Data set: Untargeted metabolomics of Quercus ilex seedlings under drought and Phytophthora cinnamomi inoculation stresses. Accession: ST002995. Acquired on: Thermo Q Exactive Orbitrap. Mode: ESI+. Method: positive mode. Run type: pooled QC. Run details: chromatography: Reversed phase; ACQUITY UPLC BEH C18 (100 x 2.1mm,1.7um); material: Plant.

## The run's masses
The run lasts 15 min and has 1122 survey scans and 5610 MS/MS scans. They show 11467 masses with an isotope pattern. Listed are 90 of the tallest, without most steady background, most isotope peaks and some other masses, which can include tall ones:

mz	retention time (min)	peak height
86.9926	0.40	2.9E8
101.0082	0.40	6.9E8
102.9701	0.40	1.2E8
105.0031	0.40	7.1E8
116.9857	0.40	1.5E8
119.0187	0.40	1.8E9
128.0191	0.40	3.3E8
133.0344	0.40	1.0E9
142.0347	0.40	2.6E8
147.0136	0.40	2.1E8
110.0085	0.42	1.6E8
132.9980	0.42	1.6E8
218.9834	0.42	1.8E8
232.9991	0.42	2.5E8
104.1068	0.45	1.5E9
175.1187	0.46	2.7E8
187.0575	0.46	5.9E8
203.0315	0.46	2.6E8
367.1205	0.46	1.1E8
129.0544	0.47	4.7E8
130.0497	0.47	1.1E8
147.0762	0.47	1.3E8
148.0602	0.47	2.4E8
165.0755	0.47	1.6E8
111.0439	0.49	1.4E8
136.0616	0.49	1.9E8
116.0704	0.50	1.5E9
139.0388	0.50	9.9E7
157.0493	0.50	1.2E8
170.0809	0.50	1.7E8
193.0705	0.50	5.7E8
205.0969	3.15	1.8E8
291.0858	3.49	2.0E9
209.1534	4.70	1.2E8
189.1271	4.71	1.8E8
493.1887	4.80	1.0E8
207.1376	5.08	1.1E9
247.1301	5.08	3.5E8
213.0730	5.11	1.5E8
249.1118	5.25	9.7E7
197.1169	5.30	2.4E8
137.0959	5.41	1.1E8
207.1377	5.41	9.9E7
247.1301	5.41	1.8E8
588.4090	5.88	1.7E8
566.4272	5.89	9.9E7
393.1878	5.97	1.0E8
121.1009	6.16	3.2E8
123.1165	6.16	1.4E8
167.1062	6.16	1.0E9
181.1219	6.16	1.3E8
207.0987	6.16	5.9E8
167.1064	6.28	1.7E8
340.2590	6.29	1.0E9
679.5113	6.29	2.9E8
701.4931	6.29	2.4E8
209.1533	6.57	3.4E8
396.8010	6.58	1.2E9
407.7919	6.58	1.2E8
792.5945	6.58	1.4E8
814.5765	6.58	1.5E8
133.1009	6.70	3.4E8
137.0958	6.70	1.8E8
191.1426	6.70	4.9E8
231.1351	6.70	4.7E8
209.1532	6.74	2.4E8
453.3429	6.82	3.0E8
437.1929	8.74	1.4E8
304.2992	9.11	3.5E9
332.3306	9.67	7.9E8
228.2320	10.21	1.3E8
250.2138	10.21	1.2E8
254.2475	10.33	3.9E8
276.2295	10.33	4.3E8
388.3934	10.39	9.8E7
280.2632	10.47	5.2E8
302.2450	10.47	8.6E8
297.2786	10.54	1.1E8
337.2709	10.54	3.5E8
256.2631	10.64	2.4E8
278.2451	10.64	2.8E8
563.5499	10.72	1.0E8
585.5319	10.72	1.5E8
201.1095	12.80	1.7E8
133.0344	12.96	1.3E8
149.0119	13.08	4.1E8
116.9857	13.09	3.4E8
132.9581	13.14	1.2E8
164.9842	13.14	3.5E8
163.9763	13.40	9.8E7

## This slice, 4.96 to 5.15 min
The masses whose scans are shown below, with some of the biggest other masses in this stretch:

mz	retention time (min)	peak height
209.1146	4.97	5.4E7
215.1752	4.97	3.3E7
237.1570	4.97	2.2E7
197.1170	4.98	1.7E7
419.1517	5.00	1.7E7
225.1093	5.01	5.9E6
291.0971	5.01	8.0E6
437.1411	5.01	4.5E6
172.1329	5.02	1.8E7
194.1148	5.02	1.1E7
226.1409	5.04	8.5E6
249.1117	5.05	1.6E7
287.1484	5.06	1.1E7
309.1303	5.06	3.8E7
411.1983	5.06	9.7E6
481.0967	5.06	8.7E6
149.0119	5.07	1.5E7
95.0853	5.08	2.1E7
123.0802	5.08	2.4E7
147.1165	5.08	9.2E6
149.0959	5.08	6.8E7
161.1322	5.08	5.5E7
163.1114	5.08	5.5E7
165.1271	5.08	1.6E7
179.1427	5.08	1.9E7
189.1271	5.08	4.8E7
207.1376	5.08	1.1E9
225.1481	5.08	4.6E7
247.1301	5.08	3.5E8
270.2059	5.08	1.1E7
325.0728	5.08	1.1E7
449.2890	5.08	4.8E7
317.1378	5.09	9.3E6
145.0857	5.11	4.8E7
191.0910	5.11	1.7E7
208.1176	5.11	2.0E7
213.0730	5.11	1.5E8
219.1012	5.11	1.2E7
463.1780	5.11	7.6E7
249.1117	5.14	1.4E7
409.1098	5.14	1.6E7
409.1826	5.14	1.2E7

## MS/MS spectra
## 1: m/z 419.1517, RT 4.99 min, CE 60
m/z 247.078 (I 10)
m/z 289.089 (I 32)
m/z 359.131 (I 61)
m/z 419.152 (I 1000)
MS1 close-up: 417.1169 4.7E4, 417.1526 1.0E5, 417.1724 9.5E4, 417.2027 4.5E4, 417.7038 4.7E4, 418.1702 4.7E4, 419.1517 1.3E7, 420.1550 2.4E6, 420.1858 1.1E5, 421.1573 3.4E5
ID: Best ion formula, uncertain: C16H28NaO11+. (p = 0.76).
Annotated peaks:
- m/z 419.152 C16H28NaO11+ (precursor)
- m/z 359.131 C14H24NaO9+ (C2H4O2 lost)
- m/z 289.089 C10H18NaO8+ (C6H10O3 lost)
- m/z 247.078 C8H16NaO7+ (C8H12O4 lost)

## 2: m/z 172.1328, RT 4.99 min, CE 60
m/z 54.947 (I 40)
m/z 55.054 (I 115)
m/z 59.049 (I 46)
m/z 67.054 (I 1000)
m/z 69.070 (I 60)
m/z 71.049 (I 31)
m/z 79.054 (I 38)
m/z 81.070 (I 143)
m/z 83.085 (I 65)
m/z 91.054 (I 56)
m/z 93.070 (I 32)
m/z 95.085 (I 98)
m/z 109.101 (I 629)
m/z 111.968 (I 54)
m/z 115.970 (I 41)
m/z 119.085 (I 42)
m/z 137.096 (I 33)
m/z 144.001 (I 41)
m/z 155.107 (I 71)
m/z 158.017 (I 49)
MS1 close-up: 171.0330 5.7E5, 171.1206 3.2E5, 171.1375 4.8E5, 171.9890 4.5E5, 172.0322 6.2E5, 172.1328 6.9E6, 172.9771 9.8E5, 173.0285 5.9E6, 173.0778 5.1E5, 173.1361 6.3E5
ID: Composition C9H18NO2+; not identified further. (p = 1.00).
Annotated peaks:
- m/z 155.107 C9H15O2+ (NH3 lost)
- m/z 119.085 C9H11+ (2 H2O + NH3 lost)
- m/z 109.101 C8H13+ (CH5NO2 lost)
- m/z 95.085 C7H11+ (C2H7NO2 lost)
- m/z 91.054 C7H7+
- m/z 83.085 C6H11+ (C3H7NO2 lost)
- m/z 81.070 C6H9+ (C3H9NO2 lost)
- m/z 69.070 C5H9+ (C4H9NO2 lost)
- m/z 67.054 C5H7+ (C4H11NO2 lost)
- m/z 59.049 C3H7O+ (C6H11NO lost)
- m/z 55.054 C4H7+ (C5H11NO2 lost)

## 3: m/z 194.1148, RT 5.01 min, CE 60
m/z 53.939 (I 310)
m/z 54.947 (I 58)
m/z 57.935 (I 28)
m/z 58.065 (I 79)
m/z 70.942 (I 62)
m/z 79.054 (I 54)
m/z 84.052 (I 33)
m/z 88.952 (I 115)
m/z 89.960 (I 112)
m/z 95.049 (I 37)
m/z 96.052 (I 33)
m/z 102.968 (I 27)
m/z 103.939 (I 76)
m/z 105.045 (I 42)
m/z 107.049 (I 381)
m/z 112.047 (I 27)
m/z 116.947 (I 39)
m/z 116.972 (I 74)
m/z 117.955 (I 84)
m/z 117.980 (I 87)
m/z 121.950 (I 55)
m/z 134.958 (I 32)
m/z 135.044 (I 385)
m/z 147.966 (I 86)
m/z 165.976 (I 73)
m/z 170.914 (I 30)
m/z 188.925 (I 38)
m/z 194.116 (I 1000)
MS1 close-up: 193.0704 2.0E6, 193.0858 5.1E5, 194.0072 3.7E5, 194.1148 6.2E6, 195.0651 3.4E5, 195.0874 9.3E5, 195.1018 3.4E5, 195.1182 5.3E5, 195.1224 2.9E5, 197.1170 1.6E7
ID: Composition C9H17NNaO2+; not identified further. Another ion of the same compound would help confirm this.

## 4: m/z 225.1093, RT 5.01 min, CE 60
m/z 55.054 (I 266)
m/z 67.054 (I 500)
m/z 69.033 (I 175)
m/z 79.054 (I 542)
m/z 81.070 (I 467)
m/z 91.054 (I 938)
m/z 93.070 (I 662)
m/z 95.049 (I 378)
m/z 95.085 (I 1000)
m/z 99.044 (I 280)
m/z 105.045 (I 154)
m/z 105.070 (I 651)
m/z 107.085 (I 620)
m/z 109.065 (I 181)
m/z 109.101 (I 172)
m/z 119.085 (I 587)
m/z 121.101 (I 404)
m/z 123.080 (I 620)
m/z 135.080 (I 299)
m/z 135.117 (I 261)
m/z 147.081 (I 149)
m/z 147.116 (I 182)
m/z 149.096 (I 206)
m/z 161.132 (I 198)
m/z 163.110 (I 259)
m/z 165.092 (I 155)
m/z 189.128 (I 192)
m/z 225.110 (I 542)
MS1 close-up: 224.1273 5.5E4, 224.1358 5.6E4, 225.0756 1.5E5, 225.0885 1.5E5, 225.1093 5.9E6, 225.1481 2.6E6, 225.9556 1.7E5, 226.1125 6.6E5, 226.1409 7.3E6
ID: C10H18NaO4+; most likely C10H18O4 as [M+Na]+. No structure assigned. (p = 0.94).
Annotated peaks:
- m/z 225.110 C10H18NaO4+ (precursor)
- m/z 165.092 C10H13O2+
- m/z 163.110 C9H16NaO+ (CH2O3 lost)
- m/z 149.096 C10H13O+
- m/z 147.081 C10H11O+
- m/z 135.080 C9H11O+
- m/z 123.080 C8H11O+
- m/z 121.101 C9H13+
- m/z 119.085 C9H11+
- m/z 109.101 C8H13+ (C2H5NaO4 lost)
- m/z 109.065 C7H9O+
- m/z 107.085 C8H11+
- m/z 105.070 C8H9+
- m/z 99.044 C5H7O2+ (C5H11NaO2 lost)
- m/z 95.085 C7H11+ (C3H7NaO4 lost)
- m/z 95.049 C6H7O+
- m/z 93.070 C7H9+
- m/z 91.054 C7H7+
- m/z 81.070 C6H9+ (C4H9NaO4 lost)
- m/z 79.054 C6H7+
- m/z 69.033 C4H5O+ (C6H13NaO3 lost)
- m/z 67.054 C5H7+ (C5H11NaO4 lost)
- m/z 55.054 C4H7+ (C6H11NaO4 lost)

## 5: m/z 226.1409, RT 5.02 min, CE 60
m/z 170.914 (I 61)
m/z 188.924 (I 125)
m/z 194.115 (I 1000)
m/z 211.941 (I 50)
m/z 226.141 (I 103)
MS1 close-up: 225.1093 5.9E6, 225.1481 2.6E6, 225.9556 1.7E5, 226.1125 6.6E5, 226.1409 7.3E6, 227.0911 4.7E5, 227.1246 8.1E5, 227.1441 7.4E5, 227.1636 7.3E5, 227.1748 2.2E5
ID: Composition C10H21NNaO3+; not identified further. Another ion of the same compound would help confirm this. (p = 0.90).
Annotated peaks:
- m/z 226.141 C10H21NNaO3+ (precursor)
- m/z 194.115 C9H17NNaO2+ (CH4O lost)

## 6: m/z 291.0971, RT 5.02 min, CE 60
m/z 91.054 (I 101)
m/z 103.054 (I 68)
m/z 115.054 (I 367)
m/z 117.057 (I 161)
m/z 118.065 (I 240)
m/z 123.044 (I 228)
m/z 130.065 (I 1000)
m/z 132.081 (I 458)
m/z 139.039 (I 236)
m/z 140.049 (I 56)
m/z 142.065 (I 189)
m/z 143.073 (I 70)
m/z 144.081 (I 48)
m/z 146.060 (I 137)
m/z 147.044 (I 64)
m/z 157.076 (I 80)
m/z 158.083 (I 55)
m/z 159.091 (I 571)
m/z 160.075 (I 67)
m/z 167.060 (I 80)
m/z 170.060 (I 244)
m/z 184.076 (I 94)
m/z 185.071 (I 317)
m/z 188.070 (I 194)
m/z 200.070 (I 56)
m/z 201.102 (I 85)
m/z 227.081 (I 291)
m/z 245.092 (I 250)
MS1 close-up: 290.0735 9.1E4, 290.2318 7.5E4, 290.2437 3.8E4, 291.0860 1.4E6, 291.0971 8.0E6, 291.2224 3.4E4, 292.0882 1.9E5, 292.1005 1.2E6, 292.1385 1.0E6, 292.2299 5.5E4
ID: Likely Malonyltryptophan, O=C(O)CC(=O)NC(Cc1c[nH]c2ccccc12)C(=O)O or a close isomer (C14H14N2O5, [M+H]+). (p = 0.74). Likely class: Carboxylic acids and derivatives.
Possible structures for C14H14N2O5 [M+H]+ (probability):
- Malonyltryptophan, O=C(O)CC(=O)NC(Cc1c[nH]c2ccccc12)C(=O)O, p=24%
- other, p=76%
Annotated peaks:
- m/z 245.092 C13H13N2O3+ (CH2O2 lost)
- m/z 227.081 C13H11N2O2+ (CH2O2 + H2O lost)
- m/z 201.102 C12H13N2O+ (C2H2O4 lost)
- m/z 200.070 C12H10NO2+ (C2H5NO3 lost)
- m/z 188.070 C11H10NO2+ (C3H5NO3 lost)
- m/z 185.071 C11H9N2O+ (C3H6O4 lost)
- m/z 184.076 C12H10NO+ (C2H5NO4 lost)
- m/z 170.060 C11H8NO+ (C3H7NO4 lost)
- m/z 167.060 C11H7N2+ (C3H8O5 lost)
- m/z 160.075 C10H10NO+ (C4H5NO4 lost)
- m/z 159.091 C10H11N2+ (C4H4O5 lost)
- m/z 157.076 C10H9N2+ (C4H6O5 lost)
- m/z 147.044 C9H7O2+ (C5H8N2O3 lost)
- m/z 146.060 C9H8NO+ (C5H7NO4 lost)
- m/z 144.081 C10H10N+ (C4H5NO5 lost)
- m/z 142.065 C10H8N+ (C4H7NO5 lost)
- m/z 140.049 C10H6N+ (C4H9NO5 lost)
- m/z 139.039 C7H7O3+ (C7H8N2O2 lost)
- m/z 132.081 C9H10N+ (C5H5NO5 lost)
- m/z 130.065 C9H8N+ (C5H7NO5 lost)
- m/z 123.044 C7H7O2+ (C7H8N2O3 lost)
- m/z 118.065 C8H8N+ (C6H7NO5 lost)
- m/z 117.057 C8H7N+•
- m/z 115.054 C9H7+ (C5H8N2O5 lost)
- m/z 103.054 C8H7+ (C6H8N2O5 lost)
- m/z 91.054 C7H7+

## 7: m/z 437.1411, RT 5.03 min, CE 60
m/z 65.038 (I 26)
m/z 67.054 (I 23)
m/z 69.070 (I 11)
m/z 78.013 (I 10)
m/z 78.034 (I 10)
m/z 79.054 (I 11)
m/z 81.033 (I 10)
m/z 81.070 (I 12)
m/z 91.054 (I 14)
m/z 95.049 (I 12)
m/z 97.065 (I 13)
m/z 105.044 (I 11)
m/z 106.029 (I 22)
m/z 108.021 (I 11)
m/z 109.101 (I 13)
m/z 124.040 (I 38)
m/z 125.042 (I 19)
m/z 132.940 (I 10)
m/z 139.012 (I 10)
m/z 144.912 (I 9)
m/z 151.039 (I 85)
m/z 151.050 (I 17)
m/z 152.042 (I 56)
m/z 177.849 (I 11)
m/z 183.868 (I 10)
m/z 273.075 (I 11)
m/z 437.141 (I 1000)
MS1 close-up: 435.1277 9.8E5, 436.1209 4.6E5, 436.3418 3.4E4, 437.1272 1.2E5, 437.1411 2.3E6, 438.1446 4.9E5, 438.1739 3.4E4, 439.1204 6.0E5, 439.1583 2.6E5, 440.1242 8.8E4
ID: Ranked ion formulas (unconfirmed): C17H21N6O8+, score 0.42. Low-mass fragments fit 151.050 C7H7N2O2+, 124.040 C6H6NO2+, 109.101 C8H13+, 97.065 C6H9O+, 95.049 C6H7O+, 91.054 C7H7+, 81.070 C6H9+, 81.033 C5H5O+, 79.054 C6H7+, 78.034 C5H4N+, 69.070 C5H9+, 67.054 C5H7+, 65.038 C5H5+.

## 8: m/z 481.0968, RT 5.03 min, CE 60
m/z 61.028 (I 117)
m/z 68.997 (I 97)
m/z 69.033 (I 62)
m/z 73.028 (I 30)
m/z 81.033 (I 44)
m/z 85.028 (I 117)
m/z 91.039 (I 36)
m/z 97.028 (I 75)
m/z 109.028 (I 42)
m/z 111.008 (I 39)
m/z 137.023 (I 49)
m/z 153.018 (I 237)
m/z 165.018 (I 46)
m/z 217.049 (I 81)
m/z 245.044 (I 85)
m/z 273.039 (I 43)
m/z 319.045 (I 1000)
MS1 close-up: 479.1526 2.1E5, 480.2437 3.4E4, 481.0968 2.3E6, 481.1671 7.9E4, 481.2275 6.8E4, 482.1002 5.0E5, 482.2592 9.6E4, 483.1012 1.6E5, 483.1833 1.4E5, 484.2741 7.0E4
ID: Level 2: Myricetin-3-O-galactoside | C21H20O13 | [M+H]+ | Oc1cc(O)cc2oc(-c3cc(O)c(O)c(O)c3)c(OC3OC(CO)C(O)C(O)C3O)c(=O)c12 Stereochemistry is not determined. Belongs to Phenylpropanoids and polyketides / Flavonoids.
Annotated peaks:
- m/z 319.045 C15H11O8+ (C6H10O5 lost)
- m/z 273.039 C14H9O6+
- m/z 245.044 C13H9O5+
- m/z 217.049 C12H9O4+
- m/z 165.018 C8H5O4+
- m/z 153.018 C7H5O4+
- m/z 137.023 C7H5O3+
- m/z 111.008 C5H3O3+
- m/z 109.028 C6H5O2+
- m/z 97.028 C5H5O2+
- m/z 85.028 C4H5O2+
- m/z 81.033 C5H5O+
- m/z 69.033 C4H5O+
- m/z 68.997 C3HO2+
- m/z 61.028 C2H5O2+

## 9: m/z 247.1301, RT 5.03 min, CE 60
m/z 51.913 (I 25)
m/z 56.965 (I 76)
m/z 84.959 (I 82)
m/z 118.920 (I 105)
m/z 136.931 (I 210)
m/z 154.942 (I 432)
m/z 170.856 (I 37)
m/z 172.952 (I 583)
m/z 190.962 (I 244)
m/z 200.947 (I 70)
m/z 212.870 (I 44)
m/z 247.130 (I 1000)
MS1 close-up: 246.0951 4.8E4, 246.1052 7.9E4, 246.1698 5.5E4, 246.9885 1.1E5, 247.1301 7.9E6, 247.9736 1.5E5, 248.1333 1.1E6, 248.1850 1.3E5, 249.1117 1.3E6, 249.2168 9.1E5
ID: Composition C13H20NaO3+; not identified further. Another ion of the same compound would help confirm this. Much of the strong signal is not assigned to this ion.

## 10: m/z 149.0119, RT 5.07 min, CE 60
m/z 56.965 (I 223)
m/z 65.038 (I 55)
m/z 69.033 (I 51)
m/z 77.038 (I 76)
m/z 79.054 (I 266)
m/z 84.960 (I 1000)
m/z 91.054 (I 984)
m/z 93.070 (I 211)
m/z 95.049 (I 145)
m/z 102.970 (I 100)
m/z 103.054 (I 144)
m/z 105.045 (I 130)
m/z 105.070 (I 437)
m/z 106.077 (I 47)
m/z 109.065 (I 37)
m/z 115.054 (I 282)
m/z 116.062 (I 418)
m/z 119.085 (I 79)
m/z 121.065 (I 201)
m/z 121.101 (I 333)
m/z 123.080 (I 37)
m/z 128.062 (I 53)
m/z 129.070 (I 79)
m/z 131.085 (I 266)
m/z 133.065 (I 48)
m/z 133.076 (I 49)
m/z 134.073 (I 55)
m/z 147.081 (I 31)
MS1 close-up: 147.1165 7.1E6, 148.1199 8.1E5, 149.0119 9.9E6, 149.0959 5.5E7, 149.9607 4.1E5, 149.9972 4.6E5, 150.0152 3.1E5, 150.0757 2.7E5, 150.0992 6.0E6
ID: Likely calcium adduct ion: CaC3H9O4+. A better scan would help confirm this. (p = 0.94) The spectrum may be mixed.

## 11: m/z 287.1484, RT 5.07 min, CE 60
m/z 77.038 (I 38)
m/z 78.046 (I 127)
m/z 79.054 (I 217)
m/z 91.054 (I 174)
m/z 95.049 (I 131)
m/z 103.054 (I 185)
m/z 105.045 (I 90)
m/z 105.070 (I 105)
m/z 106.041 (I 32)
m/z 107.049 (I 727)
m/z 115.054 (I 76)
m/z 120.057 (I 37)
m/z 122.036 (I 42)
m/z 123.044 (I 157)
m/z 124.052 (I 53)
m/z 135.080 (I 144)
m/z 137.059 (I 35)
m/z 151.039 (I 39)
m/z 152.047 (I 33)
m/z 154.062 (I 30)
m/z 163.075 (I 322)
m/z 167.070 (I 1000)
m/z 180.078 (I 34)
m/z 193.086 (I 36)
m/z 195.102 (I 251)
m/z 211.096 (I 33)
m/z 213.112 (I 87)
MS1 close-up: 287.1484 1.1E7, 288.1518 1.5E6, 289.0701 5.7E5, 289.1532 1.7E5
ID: [M+H]+ of C14H22O6; a weak lead is COc1cc(CCCO)cc(OC)c1OC(CO)CO or something close to it. (p = 0.51).
Possible structures for C14H22O6 [M+H]+ (probability):
- COc1cc(CCCO)cc(OC)c1OC(CO)CO, p=37%
- other, p=63%
Annotated peaks:
- m/z 213.112 C11H17O4+ (C3H6O2 lost)
- m/z 195.102 C11H15O3+ (C3H8O3 lost)
- m/z 167.070 C9H11O3+ (C5H12O3 lost)
- m/z 135.080 C9H11O+ (C5H12O5 lost)
- m/z 123.044 C7H7O2+ (C7H16O4 lost)
- m/z 115.054 C9H7+
- m/z 107.049 C7H7O+ (C7H16O5 lost)
- m/z 105.070 C8H9+ (C6H14O6 lost)
- m/z 103.054 C8H7+
- m/z 95.049 C6H7O+ (C8H16O5 lost)
- m/z 91.054 C7H7+ (C7H16O6 lost)
- m/z 79.054 C6H7+
- m/z 78.046 C6H6+•

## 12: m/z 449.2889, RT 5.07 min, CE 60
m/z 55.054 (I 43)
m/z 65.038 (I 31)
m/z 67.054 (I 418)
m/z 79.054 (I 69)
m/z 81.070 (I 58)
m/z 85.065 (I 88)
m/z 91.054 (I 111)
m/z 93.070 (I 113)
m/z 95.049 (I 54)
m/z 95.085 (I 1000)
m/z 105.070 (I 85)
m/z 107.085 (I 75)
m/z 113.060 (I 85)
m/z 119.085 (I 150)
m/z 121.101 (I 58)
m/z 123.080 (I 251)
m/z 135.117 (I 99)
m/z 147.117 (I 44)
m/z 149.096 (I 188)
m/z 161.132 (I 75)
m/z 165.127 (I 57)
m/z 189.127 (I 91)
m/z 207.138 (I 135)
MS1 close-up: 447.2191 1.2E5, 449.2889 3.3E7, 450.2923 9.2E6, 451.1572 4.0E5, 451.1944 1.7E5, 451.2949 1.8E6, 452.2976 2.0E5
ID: Composition C26H41O6+; not identified further. (p = 1.00).
Annotated peaks:
- m/z 207.138 C13H19O2+
- m/z 189.127 C13H17O+
- m/z 165.127 C11H17O+
- m/z 161.132 C12H17+
- m/z 149.096 C10H13O+
- m/z 147.117 C11H15+
- m/z 135.117 C10H15+
- m/z 123.080 C8H11O+
- m/z 121.101 C9H13+
- m/z 119.085 C9H11+
- m/z 113.060 C6H9O2+
- m/z 107.085 C8H11+
- m/z 105.070 C8H9+
- m/z 95.085 C7H11+
- m/z 95.049 C6H7O+
- m/z 93.070 C7H9+
- m/z 91.054 C7H7+
- m/z 85.065 C5H9O+
- m/z 81.070 C6H9+
- m/z 79.054 C6H7+
- m/z 67.054 C5H7+
- m/z 55.054 C4H7+

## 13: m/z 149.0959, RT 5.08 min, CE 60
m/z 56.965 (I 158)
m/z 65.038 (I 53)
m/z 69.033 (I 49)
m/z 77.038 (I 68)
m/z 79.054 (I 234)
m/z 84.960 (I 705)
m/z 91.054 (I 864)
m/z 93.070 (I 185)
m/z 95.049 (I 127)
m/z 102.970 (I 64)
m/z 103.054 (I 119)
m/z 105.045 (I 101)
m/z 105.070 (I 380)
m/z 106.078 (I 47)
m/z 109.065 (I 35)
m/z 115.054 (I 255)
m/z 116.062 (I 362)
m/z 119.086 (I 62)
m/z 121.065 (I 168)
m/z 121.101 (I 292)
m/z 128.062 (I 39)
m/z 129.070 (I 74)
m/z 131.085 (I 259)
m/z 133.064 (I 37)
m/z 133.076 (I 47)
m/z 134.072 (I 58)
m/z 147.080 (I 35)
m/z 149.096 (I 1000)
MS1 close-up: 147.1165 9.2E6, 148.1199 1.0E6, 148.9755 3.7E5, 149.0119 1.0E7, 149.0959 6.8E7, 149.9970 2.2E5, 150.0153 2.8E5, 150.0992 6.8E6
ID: Comes out with scan 12, which has this ion among its fragments, so it may be a piece broken off in the ion source. Without that clue: Composition C10H13O+; not identified further. (p = 0.98).
Annotated peaks:
- m/z 149.096 C10H13O+ (precursor)
- m/z 133.064 C9H9O+ (CH4 lost)
- m/z 131.085 C10H11+ (H2O lost)
- m/z 121.101 C9H13+ (CO lost)
- m/z 121.065 C8H9O+ (C2H4 lost)
- m/z 119.086 C9H11+ (CH2O lost)
- m/z 116.062 C9H8+•
- m/z 115.054 C9H7+
- m/z 109.065 C7H9O+ (C3H4 lost)
- m/z 105.070 C8H9+ (C2H4O lost)
- m/z 103.054 C8H7+ (C2H6O lost)
- m/z 95.049 C6H7O+ (C4H6 lost)
- m/z 93.070 C7H9+ (C3H4O lost)
- m/z 91.054 C7H7+ (C3H6O lost)
- m/z 79.054 C6H7+ (C4H6O lost)
- m/z 77.038 C6H5+ (C4H8O lost)
- m/z 69.033 C4H5O+ (C6H8 lost)
- m/z 65.038 C5H5+ (C5H8O lost)

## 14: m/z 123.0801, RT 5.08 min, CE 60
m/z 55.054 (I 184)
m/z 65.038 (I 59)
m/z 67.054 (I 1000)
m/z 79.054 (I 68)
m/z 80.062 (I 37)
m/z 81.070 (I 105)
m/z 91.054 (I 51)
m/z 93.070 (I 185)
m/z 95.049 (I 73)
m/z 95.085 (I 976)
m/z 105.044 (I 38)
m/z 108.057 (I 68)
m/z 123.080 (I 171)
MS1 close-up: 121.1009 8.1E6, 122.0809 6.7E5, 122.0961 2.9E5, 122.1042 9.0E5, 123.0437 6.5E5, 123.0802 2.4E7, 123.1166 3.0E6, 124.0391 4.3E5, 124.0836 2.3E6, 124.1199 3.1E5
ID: Comes out with scan 12, which has this ion among its fragments, so it may be a piece broken off in the ion source. From this scan alone: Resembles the [M+H]+ spectrum of Benzyl alcohol (OCc1ccccc1, m/z 109.0648); the precursor differs by +CH2. Ion C8H11O+, neutral C8H10O. Most simply one more CH2 (methylated form or homolog), position undetermined. The formula is firmer than the structure.
Annotated peaks:
- m/z 123.080 C8H11O+ (precursor)
- m/z 95.085 C7H11+ (CO lost)
- m/z 95.049 C6H7O+ (C2H4 lost)
- m/z 93.070 C7H9+ (CH2O lost)
- m/z 91.054 C7H7+ (CH4O lost)
- m/z 81.070 C6H9+ (C2H2O lost)
- m/z 79.054 C6H7+ (C2H4O lost)
- m/z 67.054 C5H7+ (C3H4O lost)
- m/z 65.038 C5H5+ (C3H6O lost)
- m/z 55.054 C4H7+ (C4H4O lost)

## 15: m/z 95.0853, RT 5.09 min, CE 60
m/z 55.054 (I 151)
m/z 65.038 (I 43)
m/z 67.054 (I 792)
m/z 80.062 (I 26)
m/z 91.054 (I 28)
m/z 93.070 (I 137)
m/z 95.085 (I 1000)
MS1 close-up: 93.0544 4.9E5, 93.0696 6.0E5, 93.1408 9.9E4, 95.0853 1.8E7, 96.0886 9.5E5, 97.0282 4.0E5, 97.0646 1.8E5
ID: Elutes with scan 14, whose fragments include this mass, so it may be a piece formed before the scan. Without that clue: Composition C7H11+; not identified further. (p = 1.00).
Annotated peaks:
- m/z 95.085 C7H11+ (precursor)
- m/z 67.054 C5H7+ (C2H4 lost)
- m/z 65.038 C5H5+ (C2H6 lost)
- m/z 55.054 C4H7+ (C3H4 lost)

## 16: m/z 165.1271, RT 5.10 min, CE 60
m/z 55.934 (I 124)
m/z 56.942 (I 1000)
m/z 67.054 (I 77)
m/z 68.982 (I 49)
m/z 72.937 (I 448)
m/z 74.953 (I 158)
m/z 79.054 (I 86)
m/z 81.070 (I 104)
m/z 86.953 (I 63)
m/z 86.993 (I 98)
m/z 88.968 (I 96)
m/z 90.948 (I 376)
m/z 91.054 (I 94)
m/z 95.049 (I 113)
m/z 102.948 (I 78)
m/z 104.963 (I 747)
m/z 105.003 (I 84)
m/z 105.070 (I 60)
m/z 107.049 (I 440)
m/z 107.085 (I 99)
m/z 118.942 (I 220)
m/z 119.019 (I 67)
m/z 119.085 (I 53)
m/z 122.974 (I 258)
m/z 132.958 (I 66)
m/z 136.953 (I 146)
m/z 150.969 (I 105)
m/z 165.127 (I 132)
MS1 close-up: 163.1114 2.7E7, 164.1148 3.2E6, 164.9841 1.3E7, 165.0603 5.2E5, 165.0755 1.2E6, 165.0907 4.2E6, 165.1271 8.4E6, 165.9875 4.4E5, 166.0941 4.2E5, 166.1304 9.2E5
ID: Composition C11H17O+; not identified further. A better scan would help confirm this. Much of the strong signal is not assigned to this ion. The spectrum may be mixed.

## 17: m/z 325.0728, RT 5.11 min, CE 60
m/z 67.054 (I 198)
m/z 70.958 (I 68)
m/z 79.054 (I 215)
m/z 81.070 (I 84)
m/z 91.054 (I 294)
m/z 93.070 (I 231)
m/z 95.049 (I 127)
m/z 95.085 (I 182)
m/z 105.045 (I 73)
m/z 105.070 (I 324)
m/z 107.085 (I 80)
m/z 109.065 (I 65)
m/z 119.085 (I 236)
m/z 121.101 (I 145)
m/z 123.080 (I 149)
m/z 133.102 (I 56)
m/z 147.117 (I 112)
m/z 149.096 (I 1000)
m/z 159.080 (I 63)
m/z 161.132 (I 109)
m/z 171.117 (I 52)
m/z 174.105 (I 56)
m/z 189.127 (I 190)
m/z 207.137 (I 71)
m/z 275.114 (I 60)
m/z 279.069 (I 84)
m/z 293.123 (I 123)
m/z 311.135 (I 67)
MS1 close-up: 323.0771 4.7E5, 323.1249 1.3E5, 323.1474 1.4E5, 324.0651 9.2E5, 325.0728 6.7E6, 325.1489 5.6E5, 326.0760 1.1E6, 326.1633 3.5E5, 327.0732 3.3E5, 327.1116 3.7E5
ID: Ranked ion formulas (unconfirmed): C15H17O6S+, score 0.53; C18H14ClN2O2+, score 0.26. Top candidate: [M+H]+ of C15H16O6S. Under C15H17O6S+: assigned product ions: 279.069 C14H15O4S+, 189.127 C13H17O+, 171.117 C13H15+, 161.132 C12H17+, 159.080 C11H11O+, 149.096 C10H13O+, 147.117 C11H15+, 133.102 C10H13+, 123.080 C8H11O+, 121.101 C9H13+, 119.085 C9H11+, 109.065 C7H9O+, 107.085 C8H11+, 105.070 C8H9+, 95.085 C7H11+, 95.049 C6H7O+, 93.070 C7H9+, 91.054 C7H7+, 81.070 C6H9+, 79.054 C6H7+, 67.054 C5H7+.

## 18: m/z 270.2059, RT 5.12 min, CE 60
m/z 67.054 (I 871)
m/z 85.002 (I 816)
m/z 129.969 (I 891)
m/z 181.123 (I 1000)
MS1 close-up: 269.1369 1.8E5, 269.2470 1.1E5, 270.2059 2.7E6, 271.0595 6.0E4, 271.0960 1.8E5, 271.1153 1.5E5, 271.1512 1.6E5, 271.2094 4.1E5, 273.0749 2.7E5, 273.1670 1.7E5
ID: Best ion formula, uncertain: C15H28NO3+. (p = 0.88).
Annotated peaks:
- m/z 181.123 C11H17O2+ (C4H11NO lost)
- m/z 67.054 C5H7+

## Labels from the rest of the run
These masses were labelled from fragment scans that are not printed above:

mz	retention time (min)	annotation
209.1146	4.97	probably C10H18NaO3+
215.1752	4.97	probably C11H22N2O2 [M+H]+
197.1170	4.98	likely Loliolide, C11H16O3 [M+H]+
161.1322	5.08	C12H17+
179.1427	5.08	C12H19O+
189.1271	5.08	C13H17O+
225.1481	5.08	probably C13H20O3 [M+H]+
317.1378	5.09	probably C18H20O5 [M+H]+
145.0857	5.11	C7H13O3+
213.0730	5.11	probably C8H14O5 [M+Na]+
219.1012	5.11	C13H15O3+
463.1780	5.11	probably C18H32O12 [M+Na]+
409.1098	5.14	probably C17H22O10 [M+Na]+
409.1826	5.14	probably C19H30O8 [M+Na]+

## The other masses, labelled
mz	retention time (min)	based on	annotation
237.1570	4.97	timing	probably [M+Na]+ of the molecule that gives 215.1752 (C11H22N2O2)
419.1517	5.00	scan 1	tentatively C16H28NaO11+
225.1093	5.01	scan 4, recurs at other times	probably C10H18O4 [M+Na]+ (perhaps background, or a peak's tail)
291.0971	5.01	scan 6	likely Malonyltryptophan or an isomer, C14H14N2O5 [M+H]+
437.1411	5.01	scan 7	unknown
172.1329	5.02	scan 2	C9H18NO2+
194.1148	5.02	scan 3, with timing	C9H17NNaO2+, probably an in-source fragment of the molecule that gives 226.1409 (C10H21NNaO3+)
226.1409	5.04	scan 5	probably C10H21NNaO3+
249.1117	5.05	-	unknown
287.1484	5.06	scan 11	tentatively COc1cc(CCCO)cc(OC)c1OC(CO)CO or an isomer, C14H22O6 [M+H]+
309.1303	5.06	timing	probably [M+Na]+ of the molecule that gives 287.1484 (tentatively COc1cc(CCCO)cc(OC)c1OC(CO)CO or an isomer)
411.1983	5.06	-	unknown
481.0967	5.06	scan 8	putatively Myricetin-3-O-galactoside or an isomer, C21H20O13 [M+H]+
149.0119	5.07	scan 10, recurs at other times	probably a calcium adduct ion (perhaps background, or a peak's tail)
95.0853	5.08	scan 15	C7H11+
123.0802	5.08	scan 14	probably C8H10O [M+H]+
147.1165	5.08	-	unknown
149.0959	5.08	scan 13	C10H13O+
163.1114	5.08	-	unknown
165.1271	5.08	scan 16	probably C11H17O+ (the spectrum may be mixed)
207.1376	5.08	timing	probably [M+H-H2O]+ of the molecule that gives 225.1481 (C13H20O3)
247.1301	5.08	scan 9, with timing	probably [M+Na]+ of the molecule that gives 225.1481 (C13H20O3)
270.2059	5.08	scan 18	tentatively C15H28NO3+
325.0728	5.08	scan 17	unknown
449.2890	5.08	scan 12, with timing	probably [2M+H]+ of the molecule that gives 225.1481 (C13H20O3)
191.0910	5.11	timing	probably [M+H]+ of the molecule that gives 213.0730 (C8H14O5)
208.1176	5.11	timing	probably [M+NH4]+ of the molecule that gives 213.0730 (C8H14O5)
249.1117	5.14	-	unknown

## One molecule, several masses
- At 4.97 min, 2 masses probably come from one molecule, C11H22N2O2: 215.1752 [M+H]+ and 237.1570 [M+Na]+.
- At 5.06 min, 2 masses probably come from one molecule, tentatively COc1cc(CCCO)cc(OC)c1OC(CO)CO or an isomer (C14H22O6): 287.1484 [M+H]+ and 309.1303 [M+Na]+.
- At 5.08 min, 4 masses probably come from one molecule, C13H20O3: 225.1481 [M+H]+, 247.1301 [M+Na]+, 207.1376 [M+H-H2O]+ and 449.2890 [2M+H]+.
- At 5.11 min, 3 masses probably come from one molecule, C8H14O5: 213.0730 [M+Na]+, 191.0910 [M+H]+ and 208.1176 [M+NH4]+.